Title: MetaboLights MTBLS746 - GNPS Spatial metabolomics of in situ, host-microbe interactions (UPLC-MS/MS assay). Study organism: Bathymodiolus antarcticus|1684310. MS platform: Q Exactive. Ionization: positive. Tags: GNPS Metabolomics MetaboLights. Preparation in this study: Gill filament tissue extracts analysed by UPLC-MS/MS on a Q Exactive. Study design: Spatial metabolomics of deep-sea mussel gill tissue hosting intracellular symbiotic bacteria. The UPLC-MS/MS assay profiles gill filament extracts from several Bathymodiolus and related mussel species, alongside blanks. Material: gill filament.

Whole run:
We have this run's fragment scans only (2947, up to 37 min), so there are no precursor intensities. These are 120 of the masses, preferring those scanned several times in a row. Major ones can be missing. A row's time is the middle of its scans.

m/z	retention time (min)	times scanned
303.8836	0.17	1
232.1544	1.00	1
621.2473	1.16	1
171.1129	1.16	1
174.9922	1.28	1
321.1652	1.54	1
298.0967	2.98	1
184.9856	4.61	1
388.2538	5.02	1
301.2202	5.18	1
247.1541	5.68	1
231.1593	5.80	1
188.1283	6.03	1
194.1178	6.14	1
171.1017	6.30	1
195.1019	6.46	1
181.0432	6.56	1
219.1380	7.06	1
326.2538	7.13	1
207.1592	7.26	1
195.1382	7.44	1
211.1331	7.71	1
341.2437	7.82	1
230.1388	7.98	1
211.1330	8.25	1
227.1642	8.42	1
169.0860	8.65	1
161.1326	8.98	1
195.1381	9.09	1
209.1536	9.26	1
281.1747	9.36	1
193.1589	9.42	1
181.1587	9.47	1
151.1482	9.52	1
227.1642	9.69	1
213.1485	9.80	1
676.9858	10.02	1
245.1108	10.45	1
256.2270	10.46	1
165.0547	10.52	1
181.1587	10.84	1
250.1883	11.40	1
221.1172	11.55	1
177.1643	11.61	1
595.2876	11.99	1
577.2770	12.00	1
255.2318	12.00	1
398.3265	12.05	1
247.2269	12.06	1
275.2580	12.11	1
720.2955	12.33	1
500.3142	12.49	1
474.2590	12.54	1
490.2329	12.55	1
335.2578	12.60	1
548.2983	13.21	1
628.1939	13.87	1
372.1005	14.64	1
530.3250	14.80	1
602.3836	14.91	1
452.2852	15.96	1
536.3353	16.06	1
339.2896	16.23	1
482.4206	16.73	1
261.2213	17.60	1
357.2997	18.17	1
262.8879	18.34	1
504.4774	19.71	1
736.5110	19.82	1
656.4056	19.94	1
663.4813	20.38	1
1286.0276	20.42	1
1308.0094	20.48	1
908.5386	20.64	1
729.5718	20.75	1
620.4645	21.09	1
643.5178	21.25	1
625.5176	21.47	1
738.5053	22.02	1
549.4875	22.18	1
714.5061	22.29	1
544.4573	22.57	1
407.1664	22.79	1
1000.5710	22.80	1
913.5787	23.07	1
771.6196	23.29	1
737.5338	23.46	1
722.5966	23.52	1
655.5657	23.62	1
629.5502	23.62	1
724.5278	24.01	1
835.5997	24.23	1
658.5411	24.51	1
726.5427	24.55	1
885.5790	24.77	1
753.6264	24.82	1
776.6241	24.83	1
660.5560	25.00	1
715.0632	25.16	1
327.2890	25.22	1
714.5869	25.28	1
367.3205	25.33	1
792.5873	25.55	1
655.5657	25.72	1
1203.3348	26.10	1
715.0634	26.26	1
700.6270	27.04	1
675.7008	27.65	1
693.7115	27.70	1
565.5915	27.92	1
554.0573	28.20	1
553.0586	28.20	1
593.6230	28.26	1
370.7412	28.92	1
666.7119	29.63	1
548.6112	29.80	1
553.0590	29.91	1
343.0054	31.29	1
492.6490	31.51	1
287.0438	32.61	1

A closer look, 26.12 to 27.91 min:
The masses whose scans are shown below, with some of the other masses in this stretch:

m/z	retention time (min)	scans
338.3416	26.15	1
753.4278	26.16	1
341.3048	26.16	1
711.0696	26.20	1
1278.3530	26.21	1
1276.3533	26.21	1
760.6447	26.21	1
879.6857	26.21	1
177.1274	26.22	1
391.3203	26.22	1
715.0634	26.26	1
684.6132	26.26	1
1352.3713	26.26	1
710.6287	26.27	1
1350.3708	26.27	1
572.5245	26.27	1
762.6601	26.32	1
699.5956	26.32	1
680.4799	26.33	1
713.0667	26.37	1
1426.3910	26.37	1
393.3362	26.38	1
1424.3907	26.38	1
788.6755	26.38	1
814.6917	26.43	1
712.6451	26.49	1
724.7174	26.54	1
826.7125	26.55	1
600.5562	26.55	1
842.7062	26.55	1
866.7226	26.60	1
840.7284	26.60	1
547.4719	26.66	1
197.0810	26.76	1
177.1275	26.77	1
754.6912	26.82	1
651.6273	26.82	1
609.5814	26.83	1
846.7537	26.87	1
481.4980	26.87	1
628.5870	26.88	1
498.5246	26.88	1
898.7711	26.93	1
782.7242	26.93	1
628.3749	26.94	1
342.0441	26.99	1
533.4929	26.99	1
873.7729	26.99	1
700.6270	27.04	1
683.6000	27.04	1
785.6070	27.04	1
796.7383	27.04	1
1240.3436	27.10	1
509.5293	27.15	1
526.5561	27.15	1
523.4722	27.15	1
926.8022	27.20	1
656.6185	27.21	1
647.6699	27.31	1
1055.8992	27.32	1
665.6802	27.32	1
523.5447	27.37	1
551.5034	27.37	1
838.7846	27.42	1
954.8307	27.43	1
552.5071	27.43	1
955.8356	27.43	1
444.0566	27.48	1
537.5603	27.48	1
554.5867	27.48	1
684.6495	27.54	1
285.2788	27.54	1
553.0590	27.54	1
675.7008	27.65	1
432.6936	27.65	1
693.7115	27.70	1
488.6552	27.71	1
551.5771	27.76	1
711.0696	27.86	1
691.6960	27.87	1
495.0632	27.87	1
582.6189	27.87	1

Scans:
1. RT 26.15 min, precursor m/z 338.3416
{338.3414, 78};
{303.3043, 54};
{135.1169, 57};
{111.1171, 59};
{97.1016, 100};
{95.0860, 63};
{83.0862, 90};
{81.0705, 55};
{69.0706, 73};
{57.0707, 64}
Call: Likely formula C22H43NO ([M+H]+, ion C22H44NO+). Confidence 0.95. Class: Fatty Acyls.
Annotated peaks: 57.0707 = C4H9+ | 69.0706 = C5H9+ | 81.0705 = C6H9+ | 83.0862 = C6H11+ | 95.0860 = C7H11+ | 97.1016 = C7H13+ | 111.1171 = C8H15+ | 135.1169 = C10H15+ | 338.3414 = precursor

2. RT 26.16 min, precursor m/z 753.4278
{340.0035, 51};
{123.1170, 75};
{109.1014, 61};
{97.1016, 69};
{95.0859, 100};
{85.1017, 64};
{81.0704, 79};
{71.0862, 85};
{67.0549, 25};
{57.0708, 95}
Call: Fragments with one fitting formula: 123.1170 C9H15+, 109.1014 C8H13+, 97.1016 C7H13+, 95.0859 C7H11+, 85.1017 C6H13+, 81.0704 C6H9+, 71.0862 C5H11+, 67.0549 C5H7+.

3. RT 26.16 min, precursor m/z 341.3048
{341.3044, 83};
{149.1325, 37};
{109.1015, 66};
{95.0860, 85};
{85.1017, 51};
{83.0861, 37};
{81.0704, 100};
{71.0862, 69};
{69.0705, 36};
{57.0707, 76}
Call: Probably MG 18:0, C21H42O4, as [M+H-H2O]+. Confidence 0.83.
Annotated peaks: 57.0707 = C4H9+ | 69.0705 = C5H9+ | 71.0862 = C5H11+ | 81.0704 = C6H9+ | 83.0861 = C6H11+ | 85.1017 = C6H13+ | 95.0860 = C7H11+ | 109.1015 = C8H13+ | 149.1325 = C11H17+ | 341.3044 = precursor

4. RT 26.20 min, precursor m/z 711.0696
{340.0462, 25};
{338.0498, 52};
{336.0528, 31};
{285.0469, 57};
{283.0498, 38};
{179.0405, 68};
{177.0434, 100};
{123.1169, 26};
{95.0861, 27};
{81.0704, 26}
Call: Fragments with one fitting formula: 123.1169 C9H15+, 95.0861 C7H11+, 81.0704 C6H9+.

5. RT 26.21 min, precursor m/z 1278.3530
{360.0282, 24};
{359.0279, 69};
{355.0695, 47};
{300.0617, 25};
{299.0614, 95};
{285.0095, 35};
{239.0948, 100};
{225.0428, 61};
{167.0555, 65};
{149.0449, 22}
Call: Reads as siloxane background ion. Confidence 0.95.

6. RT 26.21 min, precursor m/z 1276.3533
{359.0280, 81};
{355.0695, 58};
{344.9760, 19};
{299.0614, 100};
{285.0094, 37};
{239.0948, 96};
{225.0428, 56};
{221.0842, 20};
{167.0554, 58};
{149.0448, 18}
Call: Reads as siloxane background ion. Confidence 0.95.

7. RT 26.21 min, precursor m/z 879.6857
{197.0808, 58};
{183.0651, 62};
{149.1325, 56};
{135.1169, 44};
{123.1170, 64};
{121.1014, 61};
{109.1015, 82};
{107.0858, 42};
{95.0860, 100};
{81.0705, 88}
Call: Fragments with one fitting formula: 149.1325 C11H17+, 135.1169 C10H15+, 123.1170 C9H15+, 121.1014 C9H13+, 109.1015 C8H13+, 107.0858 C8H11+, 95.0860 C7H11+, 81.0705 C6H9+.

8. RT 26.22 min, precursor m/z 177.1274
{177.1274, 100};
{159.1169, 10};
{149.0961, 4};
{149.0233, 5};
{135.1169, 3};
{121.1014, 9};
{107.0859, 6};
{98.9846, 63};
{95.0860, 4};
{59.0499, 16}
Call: Composition C12H17O+; not identified further.

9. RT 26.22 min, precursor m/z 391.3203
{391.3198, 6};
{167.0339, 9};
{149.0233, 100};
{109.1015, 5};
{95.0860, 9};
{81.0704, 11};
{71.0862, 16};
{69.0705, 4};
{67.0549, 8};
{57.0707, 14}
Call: Composition C25H43O3+; not identified further.

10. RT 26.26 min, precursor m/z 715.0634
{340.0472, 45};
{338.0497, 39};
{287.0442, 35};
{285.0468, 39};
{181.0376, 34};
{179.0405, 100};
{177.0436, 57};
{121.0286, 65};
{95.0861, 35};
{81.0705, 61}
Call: Fragments with one fitting formula: 95.0861 C7H11+, 81.0705 C6H9+.

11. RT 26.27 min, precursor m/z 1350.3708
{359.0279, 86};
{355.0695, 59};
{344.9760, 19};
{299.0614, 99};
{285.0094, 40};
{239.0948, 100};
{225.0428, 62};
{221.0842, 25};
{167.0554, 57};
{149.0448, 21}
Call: Reads as siloxane background ion. Confidence 0.95.

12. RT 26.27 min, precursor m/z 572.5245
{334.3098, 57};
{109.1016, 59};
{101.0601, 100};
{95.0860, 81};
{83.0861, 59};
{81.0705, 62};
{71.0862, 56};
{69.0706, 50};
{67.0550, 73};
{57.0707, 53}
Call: Best ion formula, uncertain: C34H70NO5+. Confidence 0.70.
Annotated peaks: 57.0707 = C4H9+ | 67.0550 = C5H7+ | 69.0706 = C5H9+ | 71.0862 = C5H11+ | 81.0705 = C6H9+ | 83.0861 = C6H11+ | 95.0860 = C7H11+ | 101.0601 = C5H9O2+ | 109.1016 = C8H13+

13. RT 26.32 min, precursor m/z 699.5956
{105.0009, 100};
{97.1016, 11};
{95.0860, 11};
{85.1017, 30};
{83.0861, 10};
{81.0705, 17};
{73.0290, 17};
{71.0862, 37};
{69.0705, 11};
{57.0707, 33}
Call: Best ion formula, uncertain: C42H83O5S+. Confidence 0.72.
Annotated peaks: 57.0707 = C4H9+ | 69.0705 = C5H9+ | 71.0862 = C5H11+ | 73.0290 = C3H5O2+ | 81.0705 = C6H9+ | 83.0861 = C6H11+ | 85.1017 = C6H13+ | 95.0860 = C7H11+ | 97.1016 = C7H13+ | 105.0009 = C3H5O2S+
Chance of each structure for C42H82O5S [M+H]+: octadecyl 3-(3-octadecoxy-3-oxopropyl)sulfinylpropanoate, CCCCCCCCCCCCCCCCCCOC(=O)CCS(=O)CCC(=O)OCCCCCCCCCCCCCCCCCC 26% | other 74%

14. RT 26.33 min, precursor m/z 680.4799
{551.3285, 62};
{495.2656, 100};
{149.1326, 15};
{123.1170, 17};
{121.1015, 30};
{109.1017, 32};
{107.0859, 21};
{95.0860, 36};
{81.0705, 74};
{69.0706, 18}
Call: Best ion formula, uncertain: C42H67NO4P+. This ion alone may not settle the call. Confidence 0.88.
Annotated peaks: 69.0706 = C5H9+ | 81.0705 = C6H9+ | 95.0860 = C7H11+ | 107.0859 = C8H11+ | 109.1017 = C8H13+ | 121.1015 = C9H13+ | 123.1170 = C9H15+ | 149.1326 = C11H17+ | 495.2656 = C30H40O4P+ | 551.3285 = C34H48O4P+

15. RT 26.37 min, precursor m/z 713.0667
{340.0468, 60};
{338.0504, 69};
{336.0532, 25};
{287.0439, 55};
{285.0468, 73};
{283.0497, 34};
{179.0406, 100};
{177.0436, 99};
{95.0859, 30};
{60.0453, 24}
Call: Fragments with one fitting formula: 95.0859 C7H11+, 60.0453 C2H6NO+.

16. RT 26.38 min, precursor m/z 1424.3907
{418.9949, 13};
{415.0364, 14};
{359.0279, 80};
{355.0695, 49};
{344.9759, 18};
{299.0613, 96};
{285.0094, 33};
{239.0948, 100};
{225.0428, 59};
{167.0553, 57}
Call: Reads as siloxane background ion. Confidence 0.95.

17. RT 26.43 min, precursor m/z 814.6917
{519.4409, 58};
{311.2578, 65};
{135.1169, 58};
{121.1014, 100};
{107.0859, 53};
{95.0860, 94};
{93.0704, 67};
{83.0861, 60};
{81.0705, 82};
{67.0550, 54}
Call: Best formula C51H88O6 as [M+NH4]+; not identified further.
Annotated peaks: 67.0550 = C5H7+ | 81.0705 = C6H9+ | 83.0861 = C6H11+ | 93.0704 = C7H9+ | 95.0860 = C7H11+ | 107.0859 = C8H11+ | 121.1014 = C9H13+ | 135.1169 = C10H15+ | 519.4409 = C33H59O4+

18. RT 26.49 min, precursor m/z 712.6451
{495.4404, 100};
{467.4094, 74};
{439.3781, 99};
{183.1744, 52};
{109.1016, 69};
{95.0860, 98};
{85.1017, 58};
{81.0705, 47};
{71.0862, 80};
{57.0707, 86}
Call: [M+NH4]+ of TG 40:0, C43H82O6 (rule-based lipid annotation).
Annotated peaks: 57.0707 = C4H9+ | 71.0862 = C5H11+ | 81.0705 = C6H9+ | 85.1017 = C6H13+ | 95.0860 = C7H11+ | 109.1016 = C8H13+ | 183.1744 = C12H23O+ | 439.3781 = C27H51O4+ | 467.4094 = C29H55O4+ | 495.4404 = C31H59O4+

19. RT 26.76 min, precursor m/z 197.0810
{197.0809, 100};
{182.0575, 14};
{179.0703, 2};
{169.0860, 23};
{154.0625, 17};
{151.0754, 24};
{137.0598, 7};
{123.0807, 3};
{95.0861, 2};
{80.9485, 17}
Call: Composition C10H13O4+; not identified further. Confidence 1.00.
Annotated peaks: 95.0861 = C7H11+ | 123.0807 = C8H11O+ loss of C2H2O3 | 137.0598 = C8H9O2+ loss of C2H4O2 | 151.0754 = C9H11O2+ loss of CH2O2 | 154.0625 = C8H10O3+• | 169.0860 = C9H13O3+ loss of CO | 179.0703 = C10H11O3+ loss of H2O | 182.0575 = C9H10O4+• | 197.0809 = precursor

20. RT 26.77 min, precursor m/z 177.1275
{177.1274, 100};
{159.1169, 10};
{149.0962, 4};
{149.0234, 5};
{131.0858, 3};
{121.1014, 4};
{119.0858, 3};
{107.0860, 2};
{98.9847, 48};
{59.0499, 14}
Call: Composition C12H17O+; not identified further.

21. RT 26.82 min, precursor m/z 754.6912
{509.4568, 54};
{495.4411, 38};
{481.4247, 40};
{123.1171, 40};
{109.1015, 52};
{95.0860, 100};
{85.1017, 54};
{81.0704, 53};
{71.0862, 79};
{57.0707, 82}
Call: Composition C46H92NO6+; not identified further. Confidence 0.99. Class: Glycerolipids.
Annotated peaks: 57.0707 = C4H9+ | 71.0862 = C5H11+ | 81.0704 = C6H9+ | 85.1017 = C6H13+ | 95.0860 = C7H11+ | 109.1015 = C8H13+ | 123.1171 = C9H15+ | 495.4411 = C31H59O4+ | 509.4568 = C32H61O4+

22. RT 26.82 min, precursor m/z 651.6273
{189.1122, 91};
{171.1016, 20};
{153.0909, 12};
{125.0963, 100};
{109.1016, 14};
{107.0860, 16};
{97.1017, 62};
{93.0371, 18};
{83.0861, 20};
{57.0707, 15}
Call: Candidate ion formulas, none certain: C42H83O4+ 0.82. If right, neutral C42H82O4, [M+H]+. Assuming C42H83O4+: assigned product ions: 189.1122 C9H17O4+, 171.1016 C9H15O3+, 153.0909 C9H13O2+, 125.0963 C8H13O+, 109.1016 C8H13+, 107.0860 C8H11+, 97.1017 C7H13+, 83.0861 C6H11+, 57.0707 C4H9+.

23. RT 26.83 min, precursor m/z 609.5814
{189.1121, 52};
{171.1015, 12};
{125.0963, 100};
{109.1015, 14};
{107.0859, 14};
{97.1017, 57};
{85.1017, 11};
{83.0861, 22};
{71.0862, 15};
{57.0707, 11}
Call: Composition C39H77O4+; not identified further. Confidence 0.98. Class: Fatty Acyls.
Annotated peaks: 57.0707 = C4H9+ | 71.0862 = C5H11+ | 83.0861 = C6H11+ | 85.1017 = C6H13+ | 97.1017 = C7H13+ | 107.0859 = C8H11+ | 109.1015 = C8H13+ | 125.0963 = C8H13O+ | 171.1015 = C9H15O3+ | 189.1121 = C9H17O4+

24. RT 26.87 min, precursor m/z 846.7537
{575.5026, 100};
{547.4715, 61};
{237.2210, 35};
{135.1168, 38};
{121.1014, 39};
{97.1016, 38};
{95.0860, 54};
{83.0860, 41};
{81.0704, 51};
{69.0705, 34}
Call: triacylglycerol; TG 50:3; C53H96O6; [M+NH4]+.
Annotated peaks: 69.0705 = C5H9+ | 81.0704 = C6H9+ | 83.0860 = C6H11+ | 95.0860 = C7H11+ | 97.1016 = C7H13+ | 121.1014 = C9H13+ | 135.1168 = C10H15+

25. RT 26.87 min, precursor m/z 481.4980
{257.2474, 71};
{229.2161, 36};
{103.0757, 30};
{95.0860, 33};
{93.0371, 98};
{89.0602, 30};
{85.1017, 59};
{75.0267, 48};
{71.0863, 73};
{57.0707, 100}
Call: Composition C32H65O2+; not identified further. Confidence 0.99. Class: Fatty Acyls.
Annotated peaks: 57.0707 = C4H9+ | 71.0863 = C5H11+ | 85.1017 = C6H13+ | 95.0860 = C7H11+ | 103.0757 = C5H11O2+ | 229.2161 = C14H29O2+ | 257.2474 = C16H33O2+

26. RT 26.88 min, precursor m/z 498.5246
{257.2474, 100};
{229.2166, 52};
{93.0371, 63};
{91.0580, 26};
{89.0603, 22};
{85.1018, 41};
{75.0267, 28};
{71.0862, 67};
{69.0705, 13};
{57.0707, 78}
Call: Composition C32H68NO2+; not identified further. This ion alone may not settle the call. Confidence 0.91.
Annotated peaks: 57.0707 = C4H9+ | 69.0705 = C5H9+ | 71.0862 = C5H11+ | 85.1018 = C6H13+ | 229.2166 = C14H29O2+ | 257.2474 = C16H33O2+

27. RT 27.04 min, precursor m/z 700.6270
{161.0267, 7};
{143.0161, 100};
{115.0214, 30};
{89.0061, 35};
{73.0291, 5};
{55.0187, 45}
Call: Fragments with one fitting formula: 73.0291 C3H5O2+, 55.0187 C3H3O+.

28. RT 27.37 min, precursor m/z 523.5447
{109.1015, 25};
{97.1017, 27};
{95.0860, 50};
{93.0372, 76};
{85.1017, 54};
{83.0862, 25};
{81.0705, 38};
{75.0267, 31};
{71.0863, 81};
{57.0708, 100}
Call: Composition C35H71O2+; not identified further. Confidence 0.92. Class: Fatty Acyls.
Annotated peaks: 57.0708 = C4H9+ | 71.0863 = C5H11+ | 81.0705 = C6H9+ | 83.0862 = C6H11+ | 85.1017 = C6H13+ | 95.0860 = C7H11+ | 97.1017 = C7H13+ | 109.1015 = C8H13+

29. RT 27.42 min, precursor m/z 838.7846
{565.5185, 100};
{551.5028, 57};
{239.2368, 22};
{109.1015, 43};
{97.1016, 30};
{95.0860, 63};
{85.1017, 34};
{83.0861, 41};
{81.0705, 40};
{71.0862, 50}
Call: Lipid: TG 49:0 (C52H100O6, [M+NH4]+).
Annotated peaks: 71.0862 = C5H11+ | 81.0705 = C6H9+ | 83.0861 = C6H11+ | 85.1017 = C6H13+ | 95.0860 = C7H11+ | 97.1016 = C7H13+ | 109.1015 = C8H13+ | 239.2368 = C16H31O+

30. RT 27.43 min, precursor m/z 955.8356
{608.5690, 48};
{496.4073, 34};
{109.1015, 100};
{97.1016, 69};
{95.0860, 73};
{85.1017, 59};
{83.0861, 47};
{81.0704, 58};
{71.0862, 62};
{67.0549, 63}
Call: Fragments with one fitting formula: 109.1015 C8H13+, 97.1016 C7H13+, 95.0860 C7H11+, 85.1017 C6H13+, 83.0861 C6H11+, 81.0704 C6H9+, 71.0862 C5H11+, 67.0549 C5H7+.

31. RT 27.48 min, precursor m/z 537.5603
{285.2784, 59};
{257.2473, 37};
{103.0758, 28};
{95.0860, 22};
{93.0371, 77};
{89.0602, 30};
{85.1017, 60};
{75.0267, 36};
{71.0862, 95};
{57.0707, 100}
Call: Likely formula C36H72O2 ([M+H]+, ion C36H73O2+). Confidence 0.95. Class: Fatty Acyls.
Annotated peaks: 57.0707 = C4H9+ | 71.0862 = C5H11+ | 85.1017 = C6H13+ | 95.0860 = C7H11+ | 103.0758 = C5H11O2+ | 257.2473 = C16H33O2+

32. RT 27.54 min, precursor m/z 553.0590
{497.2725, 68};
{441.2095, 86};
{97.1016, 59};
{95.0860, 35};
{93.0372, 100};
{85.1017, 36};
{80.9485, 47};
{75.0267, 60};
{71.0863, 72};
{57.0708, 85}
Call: Fragments with one fitting formula: 97.1016 C7H13+, 95.0860 C7H11+, 85.1017 C6H13+, 71.0863 C5H11+.

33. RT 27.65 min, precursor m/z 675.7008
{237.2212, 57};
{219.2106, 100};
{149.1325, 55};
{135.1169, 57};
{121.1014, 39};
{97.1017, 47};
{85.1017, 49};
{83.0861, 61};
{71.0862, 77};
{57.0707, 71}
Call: C46H91O2+ fits the precursor's mass; [M+H]+ of C46H90O2. Structure not assigned.
Annotated peaks: 57.0707 = C4H9+ | 71.0862 = C5H11+ | 83.0861 = C6H11+ | 85.1017 = C6H13+ | 97.1017 = C7H13+ | 121.1014 = C9H13+ | 135.1169 = C10H15+ | 149.1325 = C11H17+ | 219.2106 = C16H27+ | 237.2212 = C16H29O+

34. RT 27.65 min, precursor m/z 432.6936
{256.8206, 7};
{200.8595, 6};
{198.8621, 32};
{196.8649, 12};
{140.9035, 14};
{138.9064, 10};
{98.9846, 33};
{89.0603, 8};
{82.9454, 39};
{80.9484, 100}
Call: Reads as inorganic or metal-containing ion. Confidence 0.80.

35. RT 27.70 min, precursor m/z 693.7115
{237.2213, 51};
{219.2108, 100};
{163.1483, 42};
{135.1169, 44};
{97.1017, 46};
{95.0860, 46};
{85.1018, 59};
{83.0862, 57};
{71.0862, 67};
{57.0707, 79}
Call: Best formula C46H92O3 as [M+H]+; not identified further.
Annotated peaks: 57.0707 = C4H9+ | 71.0862 = C5H11+ | 83.0862 = C6H11+ | 85.1018 = C6H13+ | 95.0860 = C7H11+ | 97.1017 = C7H13+ | 135.1169 = C10H15+ | 163.1483 = C12H19+ | 219.2108 = C16H27+ | 237.2213 = C16H29O+

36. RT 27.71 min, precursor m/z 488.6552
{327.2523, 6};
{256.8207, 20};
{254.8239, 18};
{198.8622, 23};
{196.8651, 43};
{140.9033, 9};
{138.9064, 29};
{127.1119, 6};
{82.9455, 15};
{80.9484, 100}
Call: Reads as inorganic or metal-containing ion. Confidence 0.80.

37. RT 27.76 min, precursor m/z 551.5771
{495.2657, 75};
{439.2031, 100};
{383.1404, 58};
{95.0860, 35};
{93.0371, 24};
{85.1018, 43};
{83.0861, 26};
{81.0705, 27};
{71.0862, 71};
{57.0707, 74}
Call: Best ion formula, uncertain: C37H75O2+. This ion alone may not settle the call. Confidence 0.60.
Annotated peaks: 57.0707 = C4H9+ | 71.0862 = C5H11+ | 81.0705 = C6H9+ | 83.0861 = C6H11+ | 85.1018 = C6H13+ | 95.0860 = C7H11+

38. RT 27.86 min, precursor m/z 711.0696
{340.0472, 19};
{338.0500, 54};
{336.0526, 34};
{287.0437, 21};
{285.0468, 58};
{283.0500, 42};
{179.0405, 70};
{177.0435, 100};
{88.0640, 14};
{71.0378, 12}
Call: Not annotated.

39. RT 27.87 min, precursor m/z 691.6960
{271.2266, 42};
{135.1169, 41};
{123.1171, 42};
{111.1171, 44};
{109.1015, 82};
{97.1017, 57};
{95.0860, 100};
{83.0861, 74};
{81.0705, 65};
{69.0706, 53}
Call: Best ion formula, uncertain: C46H91O3+. Confidence 0.51.
Annotated peaks: 69.0706 = C5H9+ | 81.0705 = C6H9+ | 83.0861 = C6H11+ | 95.0860 = C7H11+ | 97.1017 = C7H13+ | 109.1015 = C8H13+ | 111.1171 = C8H15+ | 123.1171 = C9H15+ | 135.1169 = C10H15+ | 271.2266 = C16H31O3+

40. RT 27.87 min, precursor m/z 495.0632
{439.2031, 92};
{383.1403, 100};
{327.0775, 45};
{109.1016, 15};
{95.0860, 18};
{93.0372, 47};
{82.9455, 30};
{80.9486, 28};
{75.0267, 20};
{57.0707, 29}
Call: Fragments with one fitting formula: 109.1016 C8H13+, 95.0860 C7H11+, 57.0707 C4H9+.

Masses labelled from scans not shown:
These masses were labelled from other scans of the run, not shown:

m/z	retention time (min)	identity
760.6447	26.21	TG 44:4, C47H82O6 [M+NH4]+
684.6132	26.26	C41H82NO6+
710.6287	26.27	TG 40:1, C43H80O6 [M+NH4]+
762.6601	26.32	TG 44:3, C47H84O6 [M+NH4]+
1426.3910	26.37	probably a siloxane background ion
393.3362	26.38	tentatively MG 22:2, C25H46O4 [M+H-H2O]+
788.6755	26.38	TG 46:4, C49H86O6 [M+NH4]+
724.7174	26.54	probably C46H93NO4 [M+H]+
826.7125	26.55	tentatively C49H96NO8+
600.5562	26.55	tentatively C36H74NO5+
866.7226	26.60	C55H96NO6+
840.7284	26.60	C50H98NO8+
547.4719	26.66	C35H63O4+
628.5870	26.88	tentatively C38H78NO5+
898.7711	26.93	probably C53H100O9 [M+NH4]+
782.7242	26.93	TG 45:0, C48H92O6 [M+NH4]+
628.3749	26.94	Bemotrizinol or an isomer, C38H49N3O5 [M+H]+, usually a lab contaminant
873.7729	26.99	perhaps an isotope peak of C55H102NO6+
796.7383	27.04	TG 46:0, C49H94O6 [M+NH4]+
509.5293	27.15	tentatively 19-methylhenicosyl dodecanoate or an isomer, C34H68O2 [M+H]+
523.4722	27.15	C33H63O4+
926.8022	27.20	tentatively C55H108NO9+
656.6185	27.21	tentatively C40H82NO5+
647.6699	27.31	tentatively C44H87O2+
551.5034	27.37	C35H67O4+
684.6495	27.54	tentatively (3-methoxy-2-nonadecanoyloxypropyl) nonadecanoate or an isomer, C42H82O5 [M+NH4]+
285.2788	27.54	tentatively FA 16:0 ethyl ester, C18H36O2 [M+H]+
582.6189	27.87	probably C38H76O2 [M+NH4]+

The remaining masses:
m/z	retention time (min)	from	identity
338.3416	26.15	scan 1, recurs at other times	probably C22H43NO [M+H]+ (perhaps background, or a peak's tail)
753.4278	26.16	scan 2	unknown
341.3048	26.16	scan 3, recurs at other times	likely MG 18:0, C21H42O4 [M+H-H2O]+ (perhaps background, or a peak's tail)
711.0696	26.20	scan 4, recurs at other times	unknown (perhaps background, or a peak's tail)
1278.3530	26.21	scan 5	probably a siloxane background ion
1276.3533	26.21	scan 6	probably a siloxane background ion
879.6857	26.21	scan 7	unknown
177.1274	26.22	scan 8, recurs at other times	probably C12H17O+ (perhaps background, or a peak's tail)
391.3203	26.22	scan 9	probably C25H43O3+
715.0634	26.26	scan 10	unknown
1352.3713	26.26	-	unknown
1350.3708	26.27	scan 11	probably a siloxane background ion
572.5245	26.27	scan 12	tentatively C34H70NO5+
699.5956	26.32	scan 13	tentatively C42H83O5S+
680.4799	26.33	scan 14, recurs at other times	tentatively C42H67NO4P+ (perhaps background, or a peak's tail)
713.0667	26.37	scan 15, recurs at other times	unknown (perhaps background, or a peak's tail)
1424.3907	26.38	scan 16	probably a siloxane background ion
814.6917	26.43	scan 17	probably C51H88O6 [M+NH4]+
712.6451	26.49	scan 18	TG 40:0, C43H82O6 [M+NH4]+
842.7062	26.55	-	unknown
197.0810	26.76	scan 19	C10H13O4+
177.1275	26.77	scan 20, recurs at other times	probably C12H17O+ (perhaps background, or a peak's tail)
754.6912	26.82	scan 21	C46H92NO6+
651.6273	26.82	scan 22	unknown
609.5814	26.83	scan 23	C39H77O4+
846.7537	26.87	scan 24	TG 50:3, C53H96O6 [M+NH4]+
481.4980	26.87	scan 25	C32H65O2+
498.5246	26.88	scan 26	probably C32H68NO2+
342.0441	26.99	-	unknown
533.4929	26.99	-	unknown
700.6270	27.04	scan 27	unknown
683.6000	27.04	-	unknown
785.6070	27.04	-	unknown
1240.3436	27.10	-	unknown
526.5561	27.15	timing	probably [M+NH4]+ of the molecule that gives 509.5293 (tentatively 19-methylhenicosyl dodecanoate or an isomer)
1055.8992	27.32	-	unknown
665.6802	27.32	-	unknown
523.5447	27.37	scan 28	C35H71O2+
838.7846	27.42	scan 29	TG 49:0, C52H100O6 [M+NH4]+
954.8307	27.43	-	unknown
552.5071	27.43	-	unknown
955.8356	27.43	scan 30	unknown
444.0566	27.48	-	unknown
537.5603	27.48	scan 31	probably C36H72O2 [M+H]+
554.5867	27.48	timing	probably [M+NH4]+ of the molecule that gives 537.5603 (C36H72O2)
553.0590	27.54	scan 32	unknown
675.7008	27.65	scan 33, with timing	probably [M+H-H2O]+ of the molecule that gives 693.7115 (C46H92O3)
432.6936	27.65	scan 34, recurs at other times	probably an inorganic or metal-containing ion (perhaps background, or a peak's tail)
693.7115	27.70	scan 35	probably C46H92O3 [M+H]+
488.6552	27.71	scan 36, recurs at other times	probably an inorganic or metal-containing ion (perhaps background, or a peak's tail)
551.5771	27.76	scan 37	tentatively C37H75O2+
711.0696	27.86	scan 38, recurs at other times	unknown (perhaps background, or a peak's tail)
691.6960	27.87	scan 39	tentatively C46H91O3+
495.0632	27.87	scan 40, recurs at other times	unknown (perhaps background, or a peak's tail)

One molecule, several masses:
- At 27.15 min, 2 masses probably come from one molecule, tentatively 19-methylhenicosyl dodecanoate or an isomer (C34H68O2): 509.5293 [M+H]+ and 526.5561 [M+NH4]+.
- At 27.48 min, 2 masses probably come from one molecule, C36H72O2: 537.5603 [M+H]+ and 554.5867 [M+NH4]+.
- At 27.70 min, 2 masses probably come from one molecule, C46H92O3: 693.7115 [M+H]+ and 675.7008 [M+H-H2O]+.